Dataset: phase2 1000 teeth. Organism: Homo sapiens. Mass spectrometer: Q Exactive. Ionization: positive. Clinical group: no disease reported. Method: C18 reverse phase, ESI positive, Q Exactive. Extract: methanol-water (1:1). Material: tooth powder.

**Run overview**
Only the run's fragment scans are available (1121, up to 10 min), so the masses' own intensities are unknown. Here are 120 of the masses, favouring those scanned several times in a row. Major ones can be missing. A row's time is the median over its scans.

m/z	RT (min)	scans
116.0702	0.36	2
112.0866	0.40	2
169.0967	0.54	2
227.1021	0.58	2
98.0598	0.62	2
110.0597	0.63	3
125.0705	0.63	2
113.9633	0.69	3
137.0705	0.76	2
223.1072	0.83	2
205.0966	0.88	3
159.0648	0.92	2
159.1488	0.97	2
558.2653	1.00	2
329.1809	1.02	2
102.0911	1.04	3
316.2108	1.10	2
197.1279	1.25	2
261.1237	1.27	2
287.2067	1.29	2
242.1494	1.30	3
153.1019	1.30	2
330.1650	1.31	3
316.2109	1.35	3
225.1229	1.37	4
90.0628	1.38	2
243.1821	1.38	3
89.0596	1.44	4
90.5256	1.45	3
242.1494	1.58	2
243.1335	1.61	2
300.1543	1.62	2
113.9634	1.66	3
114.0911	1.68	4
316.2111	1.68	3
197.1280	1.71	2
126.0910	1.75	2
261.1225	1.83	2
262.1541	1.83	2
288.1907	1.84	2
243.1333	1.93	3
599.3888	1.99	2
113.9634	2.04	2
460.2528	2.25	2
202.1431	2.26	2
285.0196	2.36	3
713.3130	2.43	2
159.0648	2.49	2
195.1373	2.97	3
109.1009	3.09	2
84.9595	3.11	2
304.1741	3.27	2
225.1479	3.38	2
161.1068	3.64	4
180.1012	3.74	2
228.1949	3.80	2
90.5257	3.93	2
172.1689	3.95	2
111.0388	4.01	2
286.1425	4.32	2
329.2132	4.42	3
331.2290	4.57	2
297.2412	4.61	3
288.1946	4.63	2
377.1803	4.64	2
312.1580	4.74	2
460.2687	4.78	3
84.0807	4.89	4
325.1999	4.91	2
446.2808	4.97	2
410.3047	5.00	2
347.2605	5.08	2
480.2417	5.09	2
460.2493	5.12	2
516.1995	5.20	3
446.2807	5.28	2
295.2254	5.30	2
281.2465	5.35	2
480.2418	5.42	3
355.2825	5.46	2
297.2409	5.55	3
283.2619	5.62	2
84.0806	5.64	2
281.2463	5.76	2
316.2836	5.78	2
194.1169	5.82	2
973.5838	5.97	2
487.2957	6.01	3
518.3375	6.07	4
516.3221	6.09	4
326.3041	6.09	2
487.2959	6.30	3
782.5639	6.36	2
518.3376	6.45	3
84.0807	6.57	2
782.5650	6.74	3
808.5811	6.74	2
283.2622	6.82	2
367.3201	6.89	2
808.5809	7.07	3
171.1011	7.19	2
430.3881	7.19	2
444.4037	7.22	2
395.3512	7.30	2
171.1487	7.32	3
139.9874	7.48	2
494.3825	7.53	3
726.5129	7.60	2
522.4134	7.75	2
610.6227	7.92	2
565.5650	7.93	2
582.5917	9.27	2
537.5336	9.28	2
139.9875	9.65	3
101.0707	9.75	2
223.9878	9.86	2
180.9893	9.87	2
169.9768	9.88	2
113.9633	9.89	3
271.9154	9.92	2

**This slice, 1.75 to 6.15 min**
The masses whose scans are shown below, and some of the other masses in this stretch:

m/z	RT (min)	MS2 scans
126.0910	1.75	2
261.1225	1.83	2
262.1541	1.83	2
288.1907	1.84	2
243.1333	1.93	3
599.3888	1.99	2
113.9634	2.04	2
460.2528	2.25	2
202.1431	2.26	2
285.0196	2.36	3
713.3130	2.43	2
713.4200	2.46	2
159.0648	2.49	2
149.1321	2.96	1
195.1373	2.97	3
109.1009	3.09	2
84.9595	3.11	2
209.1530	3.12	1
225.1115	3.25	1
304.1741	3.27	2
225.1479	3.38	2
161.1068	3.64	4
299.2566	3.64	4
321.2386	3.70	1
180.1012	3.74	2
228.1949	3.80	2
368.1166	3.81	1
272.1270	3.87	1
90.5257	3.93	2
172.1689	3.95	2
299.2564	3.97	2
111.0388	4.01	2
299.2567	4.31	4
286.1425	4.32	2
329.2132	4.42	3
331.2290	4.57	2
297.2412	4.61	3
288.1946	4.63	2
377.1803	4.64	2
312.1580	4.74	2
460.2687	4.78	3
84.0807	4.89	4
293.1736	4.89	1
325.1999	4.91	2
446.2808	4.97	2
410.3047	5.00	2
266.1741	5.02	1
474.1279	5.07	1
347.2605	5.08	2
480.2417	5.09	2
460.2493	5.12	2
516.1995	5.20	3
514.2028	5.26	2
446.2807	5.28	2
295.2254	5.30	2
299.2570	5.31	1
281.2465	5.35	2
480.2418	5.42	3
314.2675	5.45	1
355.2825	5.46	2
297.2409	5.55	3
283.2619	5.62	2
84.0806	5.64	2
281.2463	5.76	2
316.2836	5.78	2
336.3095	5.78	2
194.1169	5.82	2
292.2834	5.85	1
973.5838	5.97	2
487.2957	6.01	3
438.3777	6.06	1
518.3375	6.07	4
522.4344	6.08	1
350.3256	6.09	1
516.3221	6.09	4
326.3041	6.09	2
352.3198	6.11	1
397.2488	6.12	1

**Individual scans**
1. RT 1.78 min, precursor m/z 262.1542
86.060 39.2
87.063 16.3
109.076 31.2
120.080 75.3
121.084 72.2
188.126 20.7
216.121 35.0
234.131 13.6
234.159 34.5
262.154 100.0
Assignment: Tentative composition C14H20N3O2+.
Fragment ions: 86.060 C4H8NO+; 109.076 C6H9N2+; 120.080 C8H10N+; 234.159 C13H20N3O+ (loss of CO); 262.154 C14H20N3O2+ (precursor)

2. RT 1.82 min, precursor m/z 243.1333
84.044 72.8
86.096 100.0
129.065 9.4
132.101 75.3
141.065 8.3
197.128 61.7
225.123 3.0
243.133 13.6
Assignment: The ion is C11H19N2O4+. Likely class: Carboxylic acids and derivatives.
Fragment ions: 84.044 C4H6NO+; 86.096 C5H12N+; 129.065 C5H9N2O2+; 132.101 C6H14NO2+; 141.065 C6H9N2O2+; 197.128 C10H17N2O2+ (loss of CH2O2); 243.133 C11H19N2O4+ (precursor)

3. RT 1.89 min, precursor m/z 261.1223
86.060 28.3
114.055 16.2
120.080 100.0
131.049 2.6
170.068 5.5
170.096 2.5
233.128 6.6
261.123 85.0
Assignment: Level 3: C14H16N2O3 | [M+H]+ | cyclo(Phe-4-Hyp) or isomer | O=C1NC(Cc2ccccc2)C(=O)N2CC(O)CC12 Ambiguous: cyclo(-L-Phe-D-6-Hyp) (O=C1C(Cc2ccccc2)NC(=O)C2(O)CCCN12) fits too.
Fragment ions: 114.055 C5H8NO2+; 120.080 C8H10N+; 131.049 C9H7O+; 233.128 C13H17N2O2+ (loss of CO); 261.123 C14H17N2O3+ (precursor)

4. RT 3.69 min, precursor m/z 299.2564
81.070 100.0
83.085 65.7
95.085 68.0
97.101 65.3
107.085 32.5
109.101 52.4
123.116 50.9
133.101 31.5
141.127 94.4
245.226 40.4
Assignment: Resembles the [M+H]+ spectrum of FA 18:2 (m/z 281.2475); the precursor differs by +H2O. Ion formula C18H35O3+. Most simply water added: a hydrated form, or a less dehydrated ion of the same compound, position undetermined. The scaffold is a hypothesis.
Fragment ions: 81.070 C6H9+; 83.085 C6H11+; 95.085 C7H11+; 97.101 C7H13+; 107.085 C8H11+; 109.101 C8H13+; 123.116 C9H15+; 133.101 C10H13+; 141.127 C9H17O+; 245.226 C18H29+ (loss of 3 H2O)

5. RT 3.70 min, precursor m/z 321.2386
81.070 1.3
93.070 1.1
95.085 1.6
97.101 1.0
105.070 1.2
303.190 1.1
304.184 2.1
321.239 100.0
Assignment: Likely formula C18H34O3 ([M+Na]+, ion C18H34NaO3+). This ion alone may not settle the call.
Fragment ions: 81.070 C6H9+; 93.070 C7H9+; 95.085 C7H11+; 97.101 C7H13+; 105.070 C8H9+; 321.239 C18H34NaO3+ (precursor)

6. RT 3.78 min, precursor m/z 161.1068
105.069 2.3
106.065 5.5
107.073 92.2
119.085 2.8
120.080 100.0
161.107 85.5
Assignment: The ion is C10H13N2+. Likely class: Organonitrogen compounds.
Fragment ions: 106.065 C7H8N+ (loss of C3H5N); 107.073 C7H9N+•; 120.080 C8H10N+ (loss of C2H3N); 161.107 C10H13N2+ (precursor)

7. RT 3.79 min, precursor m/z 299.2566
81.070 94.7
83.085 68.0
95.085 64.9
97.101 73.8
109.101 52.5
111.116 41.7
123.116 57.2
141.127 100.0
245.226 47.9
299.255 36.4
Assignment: The ion is C18H35O3+.
Fragment ions: 81.070 C6H9+; 83.085 C6H11+; 95.085 C7H11+; 97.101 C7H13+; 109.101 C8H13+; 111.116 C8H15+; 123.116 C9H15+; 141.127 C9H17O+; 245.226 C18H29+ (loss of 3 H2O); 299.255 C18H35O3+ (precursor)

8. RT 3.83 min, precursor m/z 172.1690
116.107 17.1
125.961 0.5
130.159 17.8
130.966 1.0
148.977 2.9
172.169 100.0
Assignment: Likely formula C10H21NO ([M+H]+, ion C10H22NO+). Likely class: Carboxylic acids and derivatives.
Fragment ions: 116.107 C6H14NO+ (loss of C4H8); 130.159 C8H20N+ (loss of C2H2O); 172.169 C10H22NO+ (precursor)
Chance of each structure for C10H21NO [M+H]+: N,N-Dibutylacetamide, CCCCN(CCCC)C(C)=O: 0.17; other: 0.83

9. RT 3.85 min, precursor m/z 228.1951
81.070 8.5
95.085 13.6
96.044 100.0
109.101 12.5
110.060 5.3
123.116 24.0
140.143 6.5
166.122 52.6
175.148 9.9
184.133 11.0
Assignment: Likely formula C13H25NO2 ([M+H]+, ion C13H26NO2+).
Fragment ions: 81.070 C6H9+; 95.085 C7H11+; 96.044 C5H6NO+; 109.101 C8H13+; 110.060 C6H8NO+; 123.116 C9H15+; 140.143 C9H18N+ (loss of C4H8O2); 166.122 C10H16NO+; 175.148 C13H19+ (loss of 2 H2O + NH3); 184.133 C10H18NO2+ (loss of C3H8)
Chance of each structure for C13H25NO2 [M+H]+: 13-aminotridec-8-enoic acid, NCCCCC=CCCCCCCC(=O)O: 0.26; 1-(heptan-2-ylamino)cyclopentane-1-carboxylic acid, CCCCCC(C)NC1(C(=O)O)CCCC1: 0.06; 12-oxotridecanamide, CC(=O)CCCCCCCCCCC(N)=O: 0.05; 3-aminotridec-4-enoic acid, CCCCCCCCC=CC(N)CC(=O)O: 0.03; other: 0.60

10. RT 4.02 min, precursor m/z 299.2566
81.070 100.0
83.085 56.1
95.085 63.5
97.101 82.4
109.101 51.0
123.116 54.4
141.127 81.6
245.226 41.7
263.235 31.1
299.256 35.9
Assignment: The ion is C18H35O3+.
Fragment ions: 81.070 C6H9+; 83.085 C6H11+; 95.085 C7H11+; 97.101 C7H13+; 109.101 C8H13+; 123.116 C9H15+; 141.127 C9H17O+; 245.226 C18H29+ (loss of 3 H2O); 263.235 C18H31O+ (loss of 2 H2O); 299.256 C18H35O3+ (precursor)

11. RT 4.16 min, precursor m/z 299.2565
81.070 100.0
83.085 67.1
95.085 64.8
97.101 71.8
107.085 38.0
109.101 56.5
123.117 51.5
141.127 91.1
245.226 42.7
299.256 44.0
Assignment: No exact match. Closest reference: FA 18:2 ([M+H]+ 281.2475), shifted by +18.0106 (+H2O). Ion formula C18H35O3+. Reads as water added: a hydrated form, or a less dehydrated ion of the same compound. The formula is firmer than the structure.
Fragment ions: 81.070 C6H9+; 83.085 C6H11+; 95.085 C7H11+; 97.101 C7H13+; 107.085 C8H11+; 109.101 C8H13+; 123.117 C9H15+; 141.127 C9H17O+; 245.226 C18H29+ (loss of 3 H2O); 299.256 C18H35O3+ (precursor)

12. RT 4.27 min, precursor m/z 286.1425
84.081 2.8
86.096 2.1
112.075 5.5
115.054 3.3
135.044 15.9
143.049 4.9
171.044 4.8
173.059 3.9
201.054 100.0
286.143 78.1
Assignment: C17H19NO3, seen as [M+H]+. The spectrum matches Piperine, O=C(C=CC=Cc1ccc2c(c1)OCO2)N1CCCCC1 (MSI level 2). Class: Alkaloids and derivatives.
Fragment ions: 84.081 C5H10N+ tetrahydropyridinium (piperidine type); 86.096 C5H12N+ from *N1CCCCC1; 112.075 C6H10NO+ from *C(=O)N1CCCCC1; 115.054 C9H7+; 135.044 C8H7O2+; 143.049 C10H7O+; 171.044 C11H7O2+; 173.059 C11H9O2+ from *C=CC=Cc1ccc2c(c1)OCO2; 201.054 C12H9O3+ from *C(=O)C=CC=Cc1ccc2c(c1)OCO2; 286.143 C17H20NO3+ (precursor)

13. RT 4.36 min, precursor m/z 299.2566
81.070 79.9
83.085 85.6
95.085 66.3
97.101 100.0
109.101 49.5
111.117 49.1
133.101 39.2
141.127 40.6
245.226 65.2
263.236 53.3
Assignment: The ion is C18H35O3+.
Fragment ions: 81.070 C6H9+; 83.085 C6H11+; 95.085 C7H11+; 97.101 C7H13+; 109.101 C8H13+; 111.117 C8H15+; 133.101 C10H13+; 141.127 C9H17O+; 245.226 C18H29+ (loss of 3 H2O); 263.236 C18H31O+ (loss of 2 H2O)

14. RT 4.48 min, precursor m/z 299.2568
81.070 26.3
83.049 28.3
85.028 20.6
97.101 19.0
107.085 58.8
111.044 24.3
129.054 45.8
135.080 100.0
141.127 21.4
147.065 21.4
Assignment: The ion is C18H35O3+.
Fragment ions: 81.070 C6H9+; 83.049 C5H7O+; 85.028 C4H5O2+; 97.101 C7H13+; 107.085 C8H11+; 111.044 C6H7O2+; 129.054 C6H9O3+; 135.080 C9H11O+; 141.127 C9H17O+

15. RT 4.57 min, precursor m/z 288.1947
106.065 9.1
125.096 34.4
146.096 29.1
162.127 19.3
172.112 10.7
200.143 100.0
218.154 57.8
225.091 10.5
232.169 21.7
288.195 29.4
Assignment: The ion is C18H26NO2+.
Fragment ions: 106.065 C7H8N+; 125.096 C8H13O+; 146.096 C10H12N+; 162.127 C11H16N+; 172.112 C12H14N+; 200.143 C14H18N+ (loss of C4H8O2); 218.154 C14H20NO+ (loss of C4H6O); 232.169 C15H22NO+ (loss of C3H4O); 288.195 C18H26NO2+ (precursor)

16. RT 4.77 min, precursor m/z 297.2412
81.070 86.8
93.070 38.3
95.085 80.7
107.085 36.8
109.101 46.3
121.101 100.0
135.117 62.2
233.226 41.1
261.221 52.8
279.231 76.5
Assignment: The ion is C18H33O3+.
Fragment ions: 81.070 C6H9+; 93.070 C7H9+; 95.085 C7H11+; 107.085 C8H11+; 109.101 C8H13+; 121.101 C9H13+; 135.117 C10H15+; 233.226 C17H29+ (loss of CH2O2 + H2O); 261.221 C18H29O+ (loss of 2 H2O); 279.231 C18H31O2+ (loss of H2O)

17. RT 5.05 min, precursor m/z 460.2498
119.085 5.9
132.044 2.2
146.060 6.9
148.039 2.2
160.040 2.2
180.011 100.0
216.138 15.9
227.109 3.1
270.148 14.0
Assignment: Tentative composition C26H38NO4S+.
Fragment ions: 119.085 C9H11+; 146.060 C9H8NO+; 180.011 C8H6NO2S+; 216.138 C14H18NO+; 270.148 C17H20NO2+

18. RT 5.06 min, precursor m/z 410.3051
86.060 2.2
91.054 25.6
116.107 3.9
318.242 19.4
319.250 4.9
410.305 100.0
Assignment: The ion is C27H40NO2+.
Fragment ions: 86.060 C4H8NO+; 91.054 C7H7+; 116.107 C6H14NO+; 318.242 C20H32NO2+ (loss of C7H8); 319.250 C20H33NO2+•; 410.305 C27H40NO2+ (precursor)

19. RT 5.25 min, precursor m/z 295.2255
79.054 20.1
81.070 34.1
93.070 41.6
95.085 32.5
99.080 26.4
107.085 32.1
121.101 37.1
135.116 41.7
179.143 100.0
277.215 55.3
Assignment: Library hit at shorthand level: FA 18:3;O | C18H30O3 | [M+H]+.
Fragment ions: 79.054 C6H7+; 81.070 C6H9+; 93.070 C7H9+; 95.085 C7H11+; 99.080 C6H11O+; 107.085 C8H11+; 121.101 C9H13+; 135.116 C10H15+; 179.143 C12H19O+; 277.215 C18H29O2+ (loss of H2O)

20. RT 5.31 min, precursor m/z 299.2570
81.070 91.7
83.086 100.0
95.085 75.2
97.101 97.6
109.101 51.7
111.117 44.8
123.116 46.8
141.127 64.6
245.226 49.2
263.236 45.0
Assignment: The ion is C18H35O3+.
Fragment ions: 81.070 C6H9+; 83.086 C6H11+; 95.085 C7H11+; 97.101 C7H13+; 109.101 C8H13+; 111.117 C8H15+; 123.116 C9H15+; 141.127 C9H17O+; 245.226 C18H29+ (loss of 3 H2O); 263.236 C18H31O+ (loss of 2 H2O)

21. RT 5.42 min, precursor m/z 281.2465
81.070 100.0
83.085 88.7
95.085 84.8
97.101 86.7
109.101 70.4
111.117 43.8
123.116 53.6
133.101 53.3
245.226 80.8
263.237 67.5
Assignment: The ion is C18H33O2+. Likely class: Fatty Acyls.
Fragment ions: 81.070 C6H9+; 83.085 C6H11+; 95.085 C7H11+; 97.101 C7H13+; 109.101 C8H13+; 111.117 C8H15+; 123.116 C9H15+; 133.101 C10H13+; 245.226 C18H29+ (loss of 2 H2O); 263.237 C18H31O+ (loss of H2O)

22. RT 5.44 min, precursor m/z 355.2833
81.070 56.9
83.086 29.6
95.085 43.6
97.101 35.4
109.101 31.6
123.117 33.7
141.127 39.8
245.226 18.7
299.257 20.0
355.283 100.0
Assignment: The ion is C21H39O4+.
Fragment ions: 81.070 C6H9+; 83.086 C6H11+; 95.085 C7H11+; 97.101 C7H13+; 109.101 C8H13+; 123.117 C9H15+; 141.127 C9H17O+; 245.226 C18H29+; 299.257 C18H35O3+ (loss of C3H4O); 355.283 C21H39O4+ (precursor)

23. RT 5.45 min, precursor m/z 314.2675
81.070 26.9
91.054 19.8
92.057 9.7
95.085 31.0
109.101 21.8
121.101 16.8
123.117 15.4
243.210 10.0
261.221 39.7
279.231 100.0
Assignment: The ion is C18H36NO3+.
Fragment ions: 81.070 C6H9+; 91.054 C7H7+; 95.085 C7H11+; 109.101 C8H13+; 121.101 C9H13+; 123.117 C9H15+; 243.210 C18H27+; 261.221 C18H29O+ (loss of 2 H2O + NH3); 279.231 C18H31O2+ (loss of H2O + NH3)

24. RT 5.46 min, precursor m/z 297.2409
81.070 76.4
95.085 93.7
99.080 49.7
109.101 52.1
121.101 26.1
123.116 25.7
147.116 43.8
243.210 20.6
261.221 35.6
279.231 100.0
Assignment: The ion is C18H33O3+.
Fragment ions: 81.070 C6H9+; 95.085 C7H11+; 99.080 C6H11O+; 109.101 C8H13+; 121.101 C9H13+; 123.116 C9H15+; 147.116 C11H15+; 243.210 C18H27+ (loss of 3 H2O); 261.221 C18H29O+ (loss of 2 H2O); 279.231 C18H31O2+ (loss of H2O)

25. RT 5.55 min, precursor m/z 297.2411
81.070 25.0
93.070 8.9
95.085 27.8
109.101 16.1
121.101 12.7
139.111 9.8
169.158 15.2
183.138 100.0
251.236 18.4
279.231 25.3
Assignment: The ion is C18H33O3+.
Fragment ions: 81.070 C6H9+; 93.070 C7H9+; 95.085 C7H11+; 109.101 C8H13+; 121.101 C9H13+; 139.111 C9H15O+; 169.158 C11H21O+; 183.138 C11H19O2+; 251.236 C17H31O+ (loss of CH2O2); 279.231 C18H31O2+ (loss of H2O)

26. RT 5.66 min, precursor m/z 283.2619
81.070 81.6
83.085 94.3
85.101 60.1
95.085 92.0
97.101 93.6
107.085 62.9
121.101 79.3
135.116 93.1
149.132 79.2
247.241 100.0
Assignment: The ion is C18H35O2+.
Fragment ions: 81.070 C6H9+; 83.085 C6H11+; 85.101 C6H13+; 95.085 C7H11+; 97.101 C7H13+; 107.085 C8H11+; 121.101 C9H13+; 135.116 C10H15+; 149.132 C11H17+; 247.241 C18H31+ (loss of 2 H2O)

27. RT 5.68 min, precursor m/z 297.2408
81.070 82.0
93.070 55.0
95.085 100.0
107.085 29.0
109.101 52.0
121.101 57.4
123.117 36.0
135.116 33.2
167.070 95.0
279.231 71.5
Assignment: The ion is C18H33O3+.
Fragment ions: 81.070 C6H9+; 93.070 C7H9+; 95.085 C7H11+; 107.085 C8H11+; 109.101 C8H13+; 121.101 C9H13+; 123.117 C9H15+; 135.116 C10H15+; 279.231 C18H31O2+ (loss of H2O)

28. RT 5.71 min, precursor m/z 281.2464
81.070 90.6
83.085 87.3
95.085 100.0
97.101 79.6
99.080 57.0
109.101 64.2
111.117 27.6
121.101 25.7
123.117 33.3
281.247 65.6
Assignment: The ion is C18H33O2+.
Fragment ions: 81.070 C6H9+; 83.085 C6H11+; 95.085 C7H11+; 97.101 C7H13+; 99.080 C6H11O+; 109.101 C8H13+; 111.117 C8H15+; 121.101 C9H13+; 123.117 C9H15+; 281.247 C18H33O2+ (precursor)

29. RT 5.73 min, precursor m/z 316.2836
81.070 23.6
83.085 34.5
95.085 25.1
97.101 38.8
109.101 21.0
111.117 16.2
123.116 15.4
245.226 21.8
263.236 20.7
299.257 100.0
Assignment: Likely formula C18H34O3 ([M+NH4]+, ion C18H38NO3+).
Fragment ions: 81.070 C6H9+; 83.085 C6H11+; 95.085 C7H11+; 97.101 C7H13+; 109.101 C8H13+; 111.117 C8H15+; 123.116 C9H15+; 245.226 C18H29+; 263.236 C18H31O+ (loss of 2 H2O + NH3); 299.257 C18H35O3+ (loss of NH3)
Chance of each structure for C18H34O3 [M+NH4]+: FA 18:1+1O, CCCCCCCCC1OC1CCCCCCCC(=O)O: 0.29; 10-Oxooctadecanoic acid, CCCCCCCCC(=O)CCCCCCCCC(=O)O: 0.25; 9-Oxooctadecanoic acid, CCCCCCCCCC(=O)CCCCCCCC(=O)O: 0.04; other: 0.42

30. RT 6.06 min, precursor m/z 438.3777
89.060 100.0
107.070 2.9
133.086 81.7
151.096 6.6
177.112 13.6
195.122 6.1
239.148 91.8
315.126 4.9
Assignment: Likely formula C23H48O6 ([M+NH4]+, ion C23H52NO6+). Likely class: Organooxygen compounds.
Fragment ions: 151.096 C6H15O4+; 195.122 C8H19O5+; 239.148 C10H23O6+
Chance of each structure for C23H48O6 [M+NH4]+: 2-[2-[2-[2-(2-tridecoxyethoxy)ethoxy]ethoxy]ethoxy]ethanol, CCCCCCCCCCCCCOCCOCCOCCOCCOCCO: 0.20; CCCCCCCCCCCC(C)OCCOCCOCCOCCOCCO (in silico): 0.11; other: 0.69

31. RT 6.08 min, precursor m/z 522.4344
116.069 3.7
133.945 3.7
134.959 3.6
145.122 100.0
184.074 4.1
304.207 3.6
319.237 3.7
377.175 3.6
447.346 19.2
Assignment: Likely formula C28H56O7 ([M+NH4]+, ion C28H60NO7+). This scan alone may not settle the call.
Fragment ions: 145.122 C8H17O2+

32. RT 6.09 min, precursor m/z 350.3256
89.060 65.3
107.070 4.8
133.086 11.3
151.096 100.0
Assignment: Tentatively 2-[2-(2-tridecoxyethoxy)ethoxy]ethanol, CCCCCCCCCCCCCOCCOCCOCCO or a related isomer (C19H40O4, [M+NH4]+). Likely class: Organooxygen compounds.
Fragment ions: 107.070 C4H11O3+; 151.096 C6H15O4+

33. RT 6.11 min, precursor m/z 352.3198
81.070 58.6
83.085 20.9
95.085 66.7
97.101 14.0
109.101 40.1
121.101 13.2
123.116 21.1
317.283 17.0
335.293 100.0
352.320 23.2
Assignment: Tentatively the lipid FA 22:3 (C22H38O2, [M+NH4]+).
Fragment ions: 81.070 C6H9+; 83.085 C6H11+; 95.085 C7H11+; 97.101 C7H13+; 109.101 C8H13+; 121.101 C9H13+; 123.116 C9H15+; 317.283 C22H37O+ (loss of H2O + NH3); 335.293 C22H39O2+ (loss of NH3); 352.320 C22H42NO2+ (precursor)

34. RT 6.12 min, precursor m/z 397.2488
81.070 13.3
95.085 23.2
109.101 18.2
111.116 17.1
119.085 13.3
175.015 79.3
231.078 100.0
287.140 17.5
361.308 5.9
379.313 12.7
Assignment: Tentative composition C24H38KO2+. This ion alone may not settle the call.
Fragment ions: 81.070 C6H9+; 95.085 C7H11+; 109.101 C8H13+; 111.116 C8H15+; 119.085 C9H11+; 175.015 C8H8KO2+; 231.078 C12H16KO2+; 287.140 C16H24KO2+

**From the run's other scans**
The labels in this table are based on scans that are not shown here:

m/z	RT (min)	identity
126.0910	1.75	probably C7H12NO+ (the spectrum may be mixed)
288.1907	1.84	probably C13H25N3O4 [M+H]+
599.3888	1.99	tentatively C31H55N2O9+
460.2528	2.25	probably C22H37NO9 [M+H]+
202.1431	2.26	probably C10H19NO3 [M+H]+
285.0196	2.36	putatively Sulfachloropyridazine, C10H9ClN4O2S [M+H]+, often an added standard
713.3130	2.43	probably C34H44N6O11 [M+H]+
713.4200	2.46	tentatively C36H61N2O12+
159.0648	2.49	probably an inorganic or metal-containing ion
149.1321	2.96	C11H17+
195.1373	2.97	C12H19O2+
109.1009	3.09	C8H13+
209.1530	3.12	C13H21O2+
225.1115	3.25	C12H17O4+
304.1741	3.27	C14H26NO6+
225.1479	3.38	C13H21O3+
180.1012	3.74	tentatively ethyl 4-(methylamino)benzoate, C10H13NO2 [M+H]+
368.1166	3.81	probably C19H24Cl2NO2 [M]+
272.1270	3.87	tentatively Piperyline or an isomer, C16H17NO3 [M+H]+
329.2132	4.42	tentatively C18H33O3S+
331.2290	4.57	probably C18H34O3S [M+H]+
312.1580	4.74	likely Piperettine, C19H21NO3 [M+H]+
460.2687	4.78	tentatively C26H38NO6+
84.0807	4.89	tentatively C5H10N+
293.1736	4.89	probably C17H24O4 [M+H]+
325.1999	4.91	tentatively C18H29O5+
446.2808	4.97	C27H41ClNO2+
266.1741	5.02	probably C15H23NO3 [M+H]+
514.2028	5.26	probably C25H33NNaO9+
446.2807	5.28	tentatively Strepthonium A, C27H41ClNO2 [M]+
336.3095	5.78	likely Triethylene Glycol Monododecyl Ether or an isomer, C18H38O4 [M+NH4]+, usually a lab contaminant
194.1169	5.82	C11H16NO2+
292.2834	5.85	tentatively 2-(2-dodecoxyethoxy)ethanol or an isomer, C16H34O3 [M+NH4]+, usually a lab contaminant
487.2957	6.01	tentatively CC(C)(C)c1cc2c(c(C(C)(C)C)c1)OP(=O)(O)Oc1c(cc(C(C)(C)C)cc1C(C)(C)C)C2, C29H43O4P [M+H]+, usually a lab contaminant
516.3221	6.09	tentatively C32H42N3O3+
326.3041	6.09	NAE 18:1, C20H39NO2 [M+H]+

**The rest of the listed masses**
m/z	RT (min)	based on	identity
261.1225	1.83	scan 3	tentatively cyclo(Phe-4-Hyp) or an isomer, C14H16N2O3 [M+H]+
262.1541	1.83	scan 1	tentatively C14H20N3O2+
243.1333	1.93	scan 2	C11H19N2O4+
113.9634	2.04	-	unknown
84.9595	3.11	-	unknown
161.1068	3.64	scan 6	C10H13N2+
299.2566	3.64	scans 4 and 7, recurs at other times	C18H35O3+ (perhaps background, or a peak's tail)
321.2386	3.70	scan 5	probably C18H34O3 [M+Na]+
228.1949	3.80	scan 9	probably C13H25NO2 [M+H]+
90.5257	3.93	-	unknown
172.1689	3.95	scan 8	probably C10H21NO [M+H]+
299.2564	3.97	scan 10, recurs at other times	C18H35O3+ (perhaps background, or a peak's tail)
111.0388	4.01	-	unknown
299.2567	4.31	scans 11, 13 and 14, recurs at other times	C18H35O3+ (perhaps background, or a peak's tail)
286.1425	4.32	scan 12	putatively Piperine, C17H19NO3 [M+H]+
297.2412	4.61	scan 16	C18H33O3+
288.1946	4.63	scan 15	C18H26NO2+
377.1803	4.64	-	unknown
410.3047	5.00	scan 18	C27H40NO2+
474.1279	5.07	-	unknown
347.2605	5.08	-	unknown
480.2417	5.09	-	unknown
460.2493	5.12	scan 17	tentatively C26H38NO4S+
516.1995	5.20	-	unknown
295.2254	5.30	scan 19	putatively FA 18:3;O, C18H30O3 [M+H]+
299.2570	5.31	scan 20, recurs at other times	C18H35O3+ (perhaps background, or a peak's tail)
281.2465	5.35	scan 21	C18H33O2+
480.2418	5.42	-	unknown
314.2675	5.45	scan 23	C18H36NO3+
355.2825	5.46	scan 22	C21H39O4+
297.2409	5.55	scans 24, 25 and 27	C18H33O3+
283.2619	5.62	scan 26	C18H35O2+
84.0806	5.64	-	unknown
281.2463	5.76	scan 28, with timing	probably [M+H-H2O]+ of the molecule that gives 316.2836 (C18H34O3)
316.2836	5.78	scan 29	probably C18H34O3 [M+NH4]+
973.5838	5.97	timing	probably [2M+H]+ of the molecule that gives 487.2957 (C29H43O4P), usually a lab contaminant
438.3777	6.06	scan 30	probably C23H48O6 [M+NH4]+
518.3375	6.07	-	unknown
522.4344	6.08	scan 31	probably C28H56O7 [M+NH4]+
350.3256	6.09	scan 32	tentatively 2-[2-(2-tridecoxyethoxy)ethoxy]ethanol or an isomer, C19H40O4 [M+NH4]+, usually a lab contaminant
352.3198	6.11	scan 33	tentatively FA 22:3, C22H38O2 [M+NH4]+
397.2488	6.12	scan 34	tentatively C24H38KO2+

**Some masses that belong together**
- At 5.78 min, 2 masses probably come from one molecule, C18H34O3: 316.2836 [M+NH4]+ and 281.2463 [M+H-H2O]+.
- At 6.01 min, 2 masses probably come from one molecule, tentatively CC(C)(C)c1cc2c(c(C(C)(C)C)c1)OP(=O)(O)Oc1c(cc(C(C)(C)C)cc1C(C)(C)C)C2 (C29H43O4P), usually a lab contaminant: 487.2957 [M+H]+ and 973.5838 [2M+H]+.